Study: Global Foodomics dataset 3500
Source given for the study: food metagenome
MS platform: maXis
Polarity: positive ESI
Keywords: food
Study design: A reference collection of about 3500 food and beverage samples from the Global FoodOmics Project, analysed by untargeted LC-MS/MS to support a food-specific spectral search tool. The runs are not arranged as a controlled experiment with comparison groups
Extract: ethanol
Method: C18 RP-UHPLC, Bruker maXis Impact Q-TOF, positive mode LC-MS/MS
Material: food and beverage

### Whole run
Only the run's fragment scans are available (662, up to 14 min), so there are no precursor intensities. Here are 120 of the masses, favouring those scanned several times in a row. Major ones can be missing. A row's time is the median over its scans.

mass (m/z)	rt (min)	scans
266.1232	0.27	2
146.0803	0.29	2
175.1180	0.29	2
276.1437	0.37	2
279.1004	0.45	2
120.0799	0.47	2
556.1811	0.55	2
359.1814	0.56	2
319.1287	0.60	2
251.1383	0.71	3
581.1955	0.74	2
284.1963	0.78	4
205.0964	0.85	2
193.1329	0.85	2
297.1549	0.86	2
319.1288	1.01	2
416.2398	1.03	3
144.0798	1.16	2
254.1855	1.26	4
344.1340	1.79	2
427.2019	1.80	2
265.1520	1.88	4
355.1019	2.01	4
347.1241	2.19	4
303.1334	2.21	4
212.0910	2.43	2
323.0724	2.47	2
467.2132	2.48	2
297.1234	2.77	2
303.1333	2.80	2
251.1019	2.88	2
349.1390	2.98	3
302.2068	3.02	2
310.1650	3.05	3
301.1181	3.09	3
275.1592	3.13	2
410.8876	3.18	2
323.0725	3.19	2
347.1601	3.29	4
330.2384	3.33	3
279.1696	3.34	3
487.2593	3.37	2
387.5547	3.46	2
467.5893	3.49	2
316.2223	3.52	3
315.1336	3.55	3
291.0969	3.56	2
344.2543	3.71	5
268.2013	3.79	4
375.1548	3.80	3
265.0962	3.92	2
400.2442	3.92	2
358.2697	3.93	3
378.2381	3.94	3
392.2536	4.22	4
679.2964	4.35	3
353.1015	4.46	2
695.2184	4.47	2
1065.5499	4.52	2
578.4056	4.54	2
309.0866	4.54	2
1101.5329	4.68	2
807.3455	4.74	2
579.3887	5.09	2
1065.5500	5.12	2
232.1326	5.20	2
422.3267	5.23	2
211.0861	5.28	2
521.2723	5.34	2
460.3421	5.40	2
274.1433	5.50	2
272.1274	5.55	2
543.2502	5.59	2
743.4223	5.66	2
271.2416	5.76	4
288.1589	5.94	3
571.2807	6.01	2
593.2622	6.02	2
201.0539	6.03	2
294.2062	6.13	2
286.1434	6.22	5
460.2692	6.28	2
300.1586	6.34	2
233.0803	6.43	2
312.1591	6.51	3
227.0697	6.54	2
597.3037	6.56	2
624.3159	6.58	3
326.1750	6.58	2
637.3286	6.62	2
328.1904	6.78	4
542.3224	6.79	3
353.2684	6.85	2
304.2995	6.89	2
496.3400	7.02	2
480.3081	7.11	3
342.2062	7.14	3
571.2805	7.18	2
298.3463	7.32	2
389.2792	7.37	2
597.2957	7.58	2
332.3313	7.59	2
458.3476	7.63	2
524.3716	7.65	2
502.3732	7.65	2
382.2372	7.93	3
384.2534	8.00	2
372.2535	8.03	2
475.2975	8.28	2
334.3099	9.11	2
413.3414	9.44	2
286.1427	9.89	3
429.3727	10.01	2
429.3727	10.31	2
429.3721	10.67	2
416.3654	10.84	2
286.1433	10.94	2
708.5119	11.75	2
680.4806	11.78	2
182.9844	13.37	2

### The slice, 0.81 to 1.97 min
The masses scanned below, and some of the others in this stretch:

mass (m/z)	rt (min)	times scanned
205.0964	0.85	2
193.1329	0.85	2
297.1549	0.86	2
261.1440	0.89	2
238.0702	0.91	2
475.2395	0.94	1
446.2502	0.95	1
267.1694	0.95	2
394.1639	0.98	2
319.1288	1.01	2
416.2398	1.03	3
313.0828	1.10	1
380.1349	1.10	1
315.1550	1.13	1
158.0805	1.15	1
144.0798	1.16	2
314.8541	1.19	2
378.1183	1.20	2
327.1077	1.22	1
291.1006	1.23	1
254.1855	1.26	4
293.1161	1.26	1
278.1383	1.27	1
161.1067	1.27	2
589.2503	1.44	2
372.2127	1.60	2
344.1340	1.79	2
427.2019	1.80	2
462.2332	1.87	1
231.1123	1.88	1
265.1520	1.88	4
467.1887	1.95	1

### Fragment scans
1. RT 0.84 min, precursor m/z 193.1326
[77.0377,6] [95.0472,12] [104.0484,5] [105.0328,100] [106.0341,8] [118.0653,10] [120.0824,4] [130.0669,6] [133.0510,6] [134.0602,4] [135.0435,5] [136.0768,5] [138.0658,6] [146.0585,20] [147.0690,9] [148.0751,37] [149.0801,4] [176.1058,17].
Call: C11H17N2O+; most likely C11H16N2O as [M+H]+. No structure assigned.
Peaks: 176.1058: C11H14NO+ (loss of NH3); 148.0751: C9H10NO+ (loss of C2H7N); 118.0653: C8H8N+ (loss of C3H9NO); 105.0328: C7H5O+ (loss of C4H12N2); 104.0484: C7H6N+ (loss of C4H11NO); 77.0377: C6H5+ (loss of C5H12N2O)

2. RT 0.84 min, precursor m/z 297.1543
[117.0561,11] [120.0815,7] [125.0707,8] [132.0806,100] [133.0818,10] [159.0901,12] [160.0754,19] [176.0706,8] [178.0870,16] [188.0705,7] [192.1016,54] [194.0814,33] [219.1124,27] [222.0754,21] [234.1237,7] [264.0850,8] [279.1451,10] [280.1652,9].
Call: Ranked ion formulas (unconfirmed): C13H21N4O4+, score 0.63. The first would be C13H20N4O4 as [M+H]+. Assuming C13H21N4O4+: assigned ions: 279.1451 C13H19N4O3+, 234.1237 C12H16N3O2+, 222.0754 C11H12NO4+, 219.1124 C12H15N2O2+, 192.1016 C11H14NO2+, 188.0705 C11H10NO2+, 176.0706 C10H10NO2+, 160.0754 C10H10NO+, 159.0901 C10H11N2+, 132.0806 C9H10N+, 125.0707 C6H9N2O+.

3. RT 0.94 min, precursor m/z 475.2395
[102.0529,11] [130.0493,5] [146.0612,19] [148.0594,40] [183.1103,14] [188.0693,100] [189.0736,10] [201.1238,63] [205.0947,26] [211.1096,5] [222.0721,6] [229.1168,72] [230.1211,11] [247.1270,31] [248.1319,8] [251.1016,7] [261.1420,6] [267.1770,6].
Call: C20H35N4O9+; most likely C20H34N4O9 as [M+H]+. No structure assigned.
Peaks: 261.1420: C11H21N2O5+; 251.1016: C12H15N2O4+; 247.1270: C10H19N2O5+; 229.1168: C10H17N2O4+; 211.1096: C15H15O+; 205.0947: C11H13N2O2+; 201.1238: C12H15N3+•; 188.0693: C11H10NO2+; 148.0594: C5H10NO4+; 130.0493: C5H8NO3+

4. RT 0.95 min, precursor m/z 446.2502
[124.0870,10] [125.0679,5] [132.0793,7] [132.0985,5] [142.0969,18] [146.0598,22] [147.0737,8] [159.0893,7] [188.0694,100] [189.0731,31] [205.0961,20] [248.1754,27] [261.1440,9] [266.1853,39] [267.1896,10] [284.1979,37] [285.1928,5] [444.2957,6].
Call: C20H36N3O8+; most likely C20H35N3O8 as [M+H]+. No structure assigned. A better scan would help confirm this.
Peaks: 285.1928: C18H25N2O+; 284.1979: C19H26NO+; 266.1853: C14H24N3O2+ (loss of C6H12O6); 261.1440: C11H21N2O5+ (loss of C9H15NO3); 205.0961: C11H13N2O2+; 188.0694: C11H10NO2+; 146.0598: C9H8NO+; 142.0969: C6H12N3O+; 132.0793: C9H10N+; 124.0870: C6H10N3+

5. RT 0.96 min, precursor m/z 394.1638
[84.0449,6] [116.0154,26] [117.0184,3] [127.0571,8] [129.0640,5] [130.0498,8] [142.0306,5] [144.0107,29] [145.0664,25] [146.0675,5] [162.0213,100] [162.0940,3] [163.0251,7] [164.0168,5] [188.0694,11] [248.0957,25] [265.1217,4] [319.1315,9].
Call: C15H28N3O7S+; most likely C15H27N3O7S as [M+H]+. No structure assigned.
Candidates for C15H27N3O7S [M+H]+, with the chance of each: 0.09 NC(CCC(=O)NC(CSCCCCCO)C(=O)NCC(=O)O)C(=O)O; 0.09 CC(C)(CCO)SCC(NC(=O)CCC(N)C(=O)O)C(=O)NCC(=O)O; 0.05 CCCC(O)CSCC(NC(=O)CCC(N)C(=O)O)C(=O)NCC(=O)O; 0.77 not listed
Peaks: 319.1315: C13H23N2O5S+ (loss of C2H5NO2); 265.1217: C10H21N2O4S+ (loss of C5H7NO3); 248.0957: C13H16N2OS+•; 188.0694: C11H10NO2+; 162.0213: C5H8NO3S+; 145.0664: C7H13OS+; 144.0107: C5H6NO2S+; 142.0306: C6H8NOS+; 130.0498: C5H8NO3+; 129.0640: C5H9N2O2+; 127.0571: C7H11S+; 116.0154: C4H6NOS+

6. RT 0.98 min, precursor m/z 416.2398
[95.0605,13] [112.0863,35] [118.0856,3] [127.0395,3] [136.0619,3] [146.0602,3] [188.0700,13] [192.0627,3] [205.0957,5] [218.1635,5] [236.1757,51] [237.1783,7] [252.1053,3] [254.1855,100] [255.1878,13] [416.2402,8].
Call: C19H34N3O7+; most likely C19H33N3O7 as [M+H]+. No structure assigned.
Peaks: 416.2402: C19H34N3O7+ (precursor); 254.1855: C13H24N3O2+ (loss of C6H10O5); 218.1635: C13H20N3+ (loss of C6H14O7); 205.0957: C11H13N2O2+; 188.0700: C11H10NO2+; 112.0863: C5H10N3+; 95.0605: C5H7N2+

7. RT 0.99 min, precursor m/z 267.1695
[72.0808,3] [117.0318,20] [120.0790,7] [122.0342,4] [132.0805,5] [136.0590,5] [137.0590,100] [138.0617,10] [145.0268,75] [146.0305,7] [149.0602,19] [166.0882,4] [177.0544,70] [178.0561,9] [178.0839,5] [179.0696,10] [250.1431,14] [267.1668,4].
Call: Best ion formula, uncertain: C14H23N2O3+.
Candidates, with the chance of each: 0.15 COc1cc(CCC(=O)NCCCCN)ccc1O as [M+H]+; 0.13 COc1cc(C=CC(=O)NCC(C)C)ccc1O as [M+NH4]+; 0.04 N-butyl-3-(4-hydroxy-3-methoxyphenyl)prop-2-enamide, CCCCNC(=O)C=Cc1ccc(O)c(OC)c1 as [M+NH4]+; 0.68 not listed
Peaks: 267.1668: C14H23N2O3+ (precursor); 250.1431: C14H20NO3+ (loss of NH3); 179.0696: C10H11O3+ (loss of C4H12N2); 145.0268: C9H5O2+; 137.0590: C8H9O2+ (loss of C6H14N2O); 132.0805: C9H10N+ (loss of C5H13NO3); 120.0790: C8H10N+ (loss of C6H13NO3); 117.0318: C8H5O+

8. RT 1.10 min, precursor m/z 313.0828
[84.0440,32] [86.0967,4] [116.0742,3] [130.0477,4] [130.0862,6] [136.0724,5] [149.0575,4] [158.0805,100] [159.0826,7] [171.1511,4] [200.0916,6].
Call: [M+Na]+ of C11H18N2O5S; best candidate, uncertain: CC=CSCC(NC(=O)CCC(N)C(=O)O)C(=O)O. This ion alone may not settle the call.
Peaks: 200.0916: C9H14NO4+ (loss of C2H4NNaOS); 158.0805: C7H12NO3+ (loss of C4H6NNaO2S); 136.0724: C6H11NNaO+ (loss of C5H7NO4S); 130.0862: C6H12NO2+ (loss of C5H6NNaO3S); 84.0440: C4H6NO+

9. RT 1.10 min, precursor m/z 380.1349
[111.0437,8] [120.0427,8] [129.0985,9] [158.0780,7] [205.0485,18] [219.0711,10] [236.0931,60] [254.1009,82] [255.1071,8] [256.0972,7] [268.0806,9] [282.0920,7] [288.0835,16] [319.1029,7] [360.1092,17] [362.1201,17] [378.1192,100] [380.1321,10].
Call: Best ion formula, uncertain: C18H22NO8+. A better scan would help confirm this.

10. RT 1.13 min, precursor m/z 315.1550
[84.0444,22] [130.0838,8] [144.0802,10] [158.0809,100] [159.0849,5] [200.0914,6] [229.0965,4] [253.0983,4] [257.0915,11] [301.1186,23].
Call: Best ion formula, uncertain: C14H23N2O6+.
Peaks: 229.0965: C13H13N2O2+; 200.0914: C9H14NO4+ (loss of C5H9NO2); 158.0809: C7H12NO3+ (loss of C7H11NO3); 144.0802: C10H10N+; 84.0444: C4H6NO+

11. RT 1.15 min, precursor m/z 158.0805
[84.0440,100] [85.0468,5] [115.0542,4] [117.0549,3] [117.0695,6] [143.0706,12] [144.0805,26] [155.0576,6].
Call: Composition C7H12NO3+; not identified further.
Peaks: 84.0440: C4H6NO+ (loss of C3H6O2)

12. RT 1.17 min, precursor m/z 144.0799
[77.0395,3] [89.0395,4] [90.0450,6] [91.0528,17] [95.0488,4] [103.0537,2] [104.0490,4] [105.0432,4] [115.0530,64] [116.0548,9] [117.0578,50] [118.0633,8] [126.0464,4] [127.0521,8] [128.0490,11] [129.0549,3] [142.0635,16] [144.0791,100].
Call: Composition C10H10N+; not identified further.

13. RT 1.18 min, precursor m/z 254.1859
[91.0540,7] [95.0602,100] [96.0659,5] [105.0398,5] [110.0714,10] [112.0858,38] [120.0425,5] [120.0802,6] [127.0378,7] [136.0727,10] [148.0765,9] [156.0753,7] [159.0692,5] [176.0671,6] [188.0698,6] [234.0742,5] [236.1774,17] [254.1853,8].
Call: C13H24N3O2+; most likely C13H23N3O2 as [M+H]+. No structure assigned. Class: Fatty Acyls. A better scan would help confirm this.
Candidates for C13H23N3O2 [M+H]+, with the chance of each: 0.12 CCCCCC(O)CC(=O)NCCc1cnc[nH]1 (in silico); 0.88 not listed
Peaks: 254.1853: C13H24N3O2+ (precursor); 156.0753: C6H10N3O2+ (loss of C7H14); 120.0802: C8H10N+ (loss of C5H14N2O2); 112.0858: C5H10N3+ (loss of C8H14O2); 110.0714: C5H8N3+ (loss of C8H16O2); 95.0602: C5H7N2+ (loss of C8H17NO2); 91.0540: C7H7+ (loss of C6H17N3O2)

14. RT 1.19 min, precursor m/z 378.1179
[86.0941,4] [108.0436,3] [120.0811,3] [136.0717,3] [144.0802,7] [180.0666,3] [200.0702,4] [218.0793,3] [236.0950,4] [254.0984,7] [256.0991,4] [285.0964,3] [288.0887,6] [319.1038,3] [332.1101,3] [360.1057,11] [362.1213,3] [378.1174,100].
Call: Losses from the precursor: H2O to 360.1057, CH2O2 to 332.1101. Small ions: 144.0802 C10H10N+.

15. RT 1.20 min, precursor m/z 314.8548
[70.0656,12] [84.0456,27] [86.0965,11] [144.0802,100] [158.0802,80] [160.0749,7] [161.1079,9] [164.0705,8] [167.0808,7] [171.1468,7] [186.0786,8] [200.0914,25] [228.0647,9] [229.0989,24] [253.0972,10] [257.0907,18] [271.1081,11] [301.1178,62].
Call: Small ions: 86.0965 C5H12N+, 70.0656 C4H8N+.

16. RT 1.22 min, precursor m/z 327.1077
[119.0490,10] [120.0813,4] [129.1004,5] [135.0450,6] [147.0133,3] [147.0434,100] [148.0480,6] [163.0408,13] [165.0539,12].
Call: Losses from the precursor: C6H10O5 to 165.0539, C6H12O6 to 147.0434. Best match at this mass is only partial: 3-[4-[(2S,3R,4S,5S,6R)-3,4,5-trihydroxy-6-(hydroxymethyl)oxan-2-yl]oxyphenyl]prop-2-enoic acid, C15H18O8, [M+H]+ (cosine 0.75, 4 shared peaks).

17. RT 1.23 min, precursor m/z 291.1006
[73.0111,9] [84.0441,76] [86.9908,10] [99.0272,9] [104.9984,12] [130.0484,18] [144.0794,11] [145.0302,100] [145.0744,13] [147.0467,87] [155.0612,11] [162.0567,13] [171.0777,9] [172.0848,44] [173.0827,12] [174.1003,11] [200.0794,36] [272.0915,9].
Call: C11H19N2O5S+; most likely C11H18N2O5S as [M+H]+. No structure assigned. Class: Carboxylic acids and derivatives.
Candidates for C11H18N2O5S [M+H]+, with the chance of each: 0.50 CC=CSCC(NC(=O)CCC(N)C(=O)O)C(=O)O; 0.50 not listed
Peaks: 162.0567: C6H12NO2S+ (loss of C5H7NO3); 147.0467: C6H11O2S+ (loss of C5H8N2O3); 145.0744: C9H9N2+; 145.0302: C6H9O2S+ (loss of C5H10N2O3); 144.0794: C10H10N+; 130.0484: C5H8NO3+ (loss of C6H11NO2S); 84.0441: C4H6NO+; 73.0111: C3H5S+

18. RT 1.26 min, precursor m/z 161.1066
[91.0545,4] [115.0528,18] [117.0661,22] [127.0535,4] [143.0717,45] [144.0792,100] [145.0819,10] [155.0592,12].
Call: [M+H]+ of C10H12N2, probably Tryptamine, NCCc1c[nH]c2ccccc12.
Candidates for C10H12N2 [M+H]+, with the chance of each: 0.83 Tryptamine, NCCc1c[nH]c2ccccc12; 0.17 not listed
Peaks: 144.0792: C10H10N+ (loss of NH3); 143.0717: C10H9N+•; 115.0528: C9H7+ (loss of CH6N2)

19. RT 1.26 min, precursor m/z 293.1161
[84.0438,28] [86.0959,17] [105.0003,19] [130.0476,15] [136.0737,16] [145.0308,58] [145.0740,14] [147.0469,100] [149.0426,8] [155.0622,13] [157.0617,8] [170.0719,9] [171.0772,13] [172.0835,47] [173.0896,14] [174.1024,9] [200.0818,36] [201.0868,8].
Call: Reads as calcium adduct ion (CaC13H21N2O3+).

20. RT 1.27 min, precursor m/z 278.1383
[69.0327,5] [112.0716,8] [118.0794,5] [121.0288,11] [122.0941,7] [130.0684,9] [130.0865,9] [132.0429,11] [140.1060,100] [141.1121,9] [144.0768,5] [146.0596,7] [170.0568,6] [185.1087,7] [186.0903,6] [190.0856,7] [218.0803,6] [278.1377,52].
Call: C15H20NO4+; most likely C15H19NO4 as [M+H]+. No structure assigned.
Peaks: 278.1377: C15H20NO4+ (precursor); 218.0803: C12H12NO3+ (loss of C3H8O); 190.0856: C11H12NO2+ (loss of C4H8O2); 186.0903: C12H12NO+ (loss of C3H8O3); 146.0596: C9H8NO+ (loss of C6H12O3); 140.1060: C8H14NO+ (loss of C7H6O3); 132.0429: C8H6NO+ (loss of C7H14O3); 130.0865: C6H12NO2+ (loss of C9H8O2); 69.0327: C4H5O+

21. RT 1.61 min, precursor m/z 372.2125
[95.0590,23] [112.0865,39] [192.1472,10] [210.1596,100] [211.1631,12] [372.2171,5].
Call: C17H30N3O6+; most likely C17H29N3O6 as [M+H]+. No structure assigned.
Candidates for C17H29N3O6 [M+H]+, with the chance of each: 0.13 CCCCCC(=O)NCCc1cncn1C1OC(CO)C(O)C(O)C1O (in silico); 0.87 not listed
Peaks: 210.1596: C11H20N3O+ (loss of C6H10O5); 192.1472: C11H18N3+ (loss of C6H12O6); 112.0865: C5H10N3+; 95.0590: C5H7N2+

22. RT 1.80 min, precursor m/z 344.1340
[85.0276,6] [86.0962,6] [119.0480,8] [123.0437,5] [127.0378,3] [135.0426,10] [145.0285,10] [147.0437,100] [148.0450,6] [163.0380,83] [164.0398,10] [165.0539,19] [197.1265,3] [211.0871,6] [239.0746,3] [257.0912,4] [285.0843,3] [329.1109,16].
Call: C15H22NO8+; most likely C15H18O8 as [M+NH4]+. No structure assigned.
Peaks: 165.0539: C9H9O3+ (loss of C6H13NO5); 163.0380: C9H7O3+ (loss of C6H15NO5); 147.0437: C9H7O2+ (loss of C6H15NO6); 145.0285: C9H5O2+; 135.0426: C8H7O2+; 123.0437: C7H7O2+; 119.0480: C8H7O+; 85.0276: C4H5O2+

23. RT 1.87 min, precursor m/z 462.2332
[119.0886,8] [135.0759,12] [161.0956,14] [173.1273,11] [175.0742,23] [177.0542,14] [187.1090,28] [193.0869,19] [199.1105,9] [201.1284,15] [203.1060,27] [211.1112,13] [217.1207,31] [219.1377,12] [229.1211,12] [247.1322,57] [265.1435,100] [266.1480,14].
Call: C21H36NO10+; most likely C21H32O10 as [M+NH4]+. No structure assigned.
Peaks: 265.1435: C15H21O4+ (loss of C6H15NO6); 247.1322: C15H19O3+; 229.1211: C15H17O2+; 219.1377: C14H19O2+; 217.1207: C14H17O2+; 211.1112: C15H15O+; 203.1060: C13H15O2+; 199.1105: C14H15O+; 193.0869: C14H11N+•; 177.0542: C10H9O3+; 175.0742: C11H11O2+; 161.0956: C11H13O+

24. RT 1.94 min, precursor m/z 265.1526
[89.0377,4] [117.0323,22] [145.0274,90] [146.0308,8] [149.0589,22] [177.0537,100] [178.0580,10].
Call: Best ion formula, uncertain: C14H21N2O3+. A better scan would help confirm this.
Peaks: 177.0537: C10H9O3+ (loss of C4H12N2); 149.0589: C9H9O2+ (loss of C5H12N2O); 145.0274: C9H5O2+; 117.0323: C8H5O+ (loss of C6H16N2O2)

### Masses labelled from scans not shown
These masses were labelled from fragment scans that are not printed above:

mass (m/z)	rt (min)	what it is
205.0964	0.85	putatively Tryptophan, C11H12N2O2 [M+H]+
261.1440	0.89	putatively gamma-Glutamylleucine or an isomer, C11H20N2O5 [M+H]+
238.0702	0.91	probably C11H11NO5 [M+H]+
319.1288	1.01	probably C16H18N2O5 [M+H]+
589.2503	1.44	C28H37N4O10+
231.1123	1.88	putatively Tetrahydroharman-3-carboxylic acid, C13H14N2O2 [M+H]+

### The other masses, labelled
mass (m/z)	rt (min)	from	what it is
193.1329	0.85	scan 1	probably C11H16N2O [M+H]+
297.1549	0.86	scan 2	unassigned
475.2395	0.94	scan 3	probably C20H34N4O9 [M+H]+
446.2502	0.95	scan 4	probably C20H35N3O8 [M+H]+
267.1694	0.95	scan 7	tentatively C14H23N2O3+
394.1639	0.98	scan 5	probably C15H27N3O7S [M+H]+
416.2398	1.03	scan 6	probably C19H33N3O7 [M+H]+
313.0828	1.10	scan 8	tentatively CC=CSCC(NC(=O)CCC(N)C(=O)O)C(=O)O, C11H18N2O5S [M+Na]+
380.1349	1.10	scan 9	tentatively C18H22NO8+
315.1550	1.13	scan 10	tentatively C14H23N2O6+
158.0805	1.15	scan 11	C7H12NO3+
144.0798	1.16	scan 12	probably C10H10N+
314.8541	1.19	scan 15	unassigned
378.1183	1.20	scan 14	unassigned
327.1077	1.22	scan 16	unassigned
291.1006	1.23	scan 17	probably C11H18N2O5S [M+H]+
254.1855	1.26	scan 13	probably C13H23N3O2 [M+H]+
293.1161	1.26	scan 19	probably a calcium adduct ion
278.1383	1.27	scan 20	probably C15H19NO4 [M+H]+
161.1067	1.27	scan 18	likely Tryptamine, C10H12N2 [M+H]+
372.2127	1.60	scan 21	probably C17H29N3O6 [M+H]+
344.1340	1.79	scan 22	probably C15H18O8 [M+NH4]+
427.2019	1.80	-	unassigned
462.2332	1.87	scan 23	probably C21H32O10 [M+NH4]+
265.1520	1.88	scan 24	tentatively C14H21N2O3+
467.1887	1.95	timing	probably [M+Na]+ of the molecule that gives 462.2332 (C21H32O10)

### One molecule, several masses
- At 1.87 min, 2 masses probably come from one molecule, C21H32O10: 462.2332 [M+NH4]+ and 467.1887 [M+Na]+.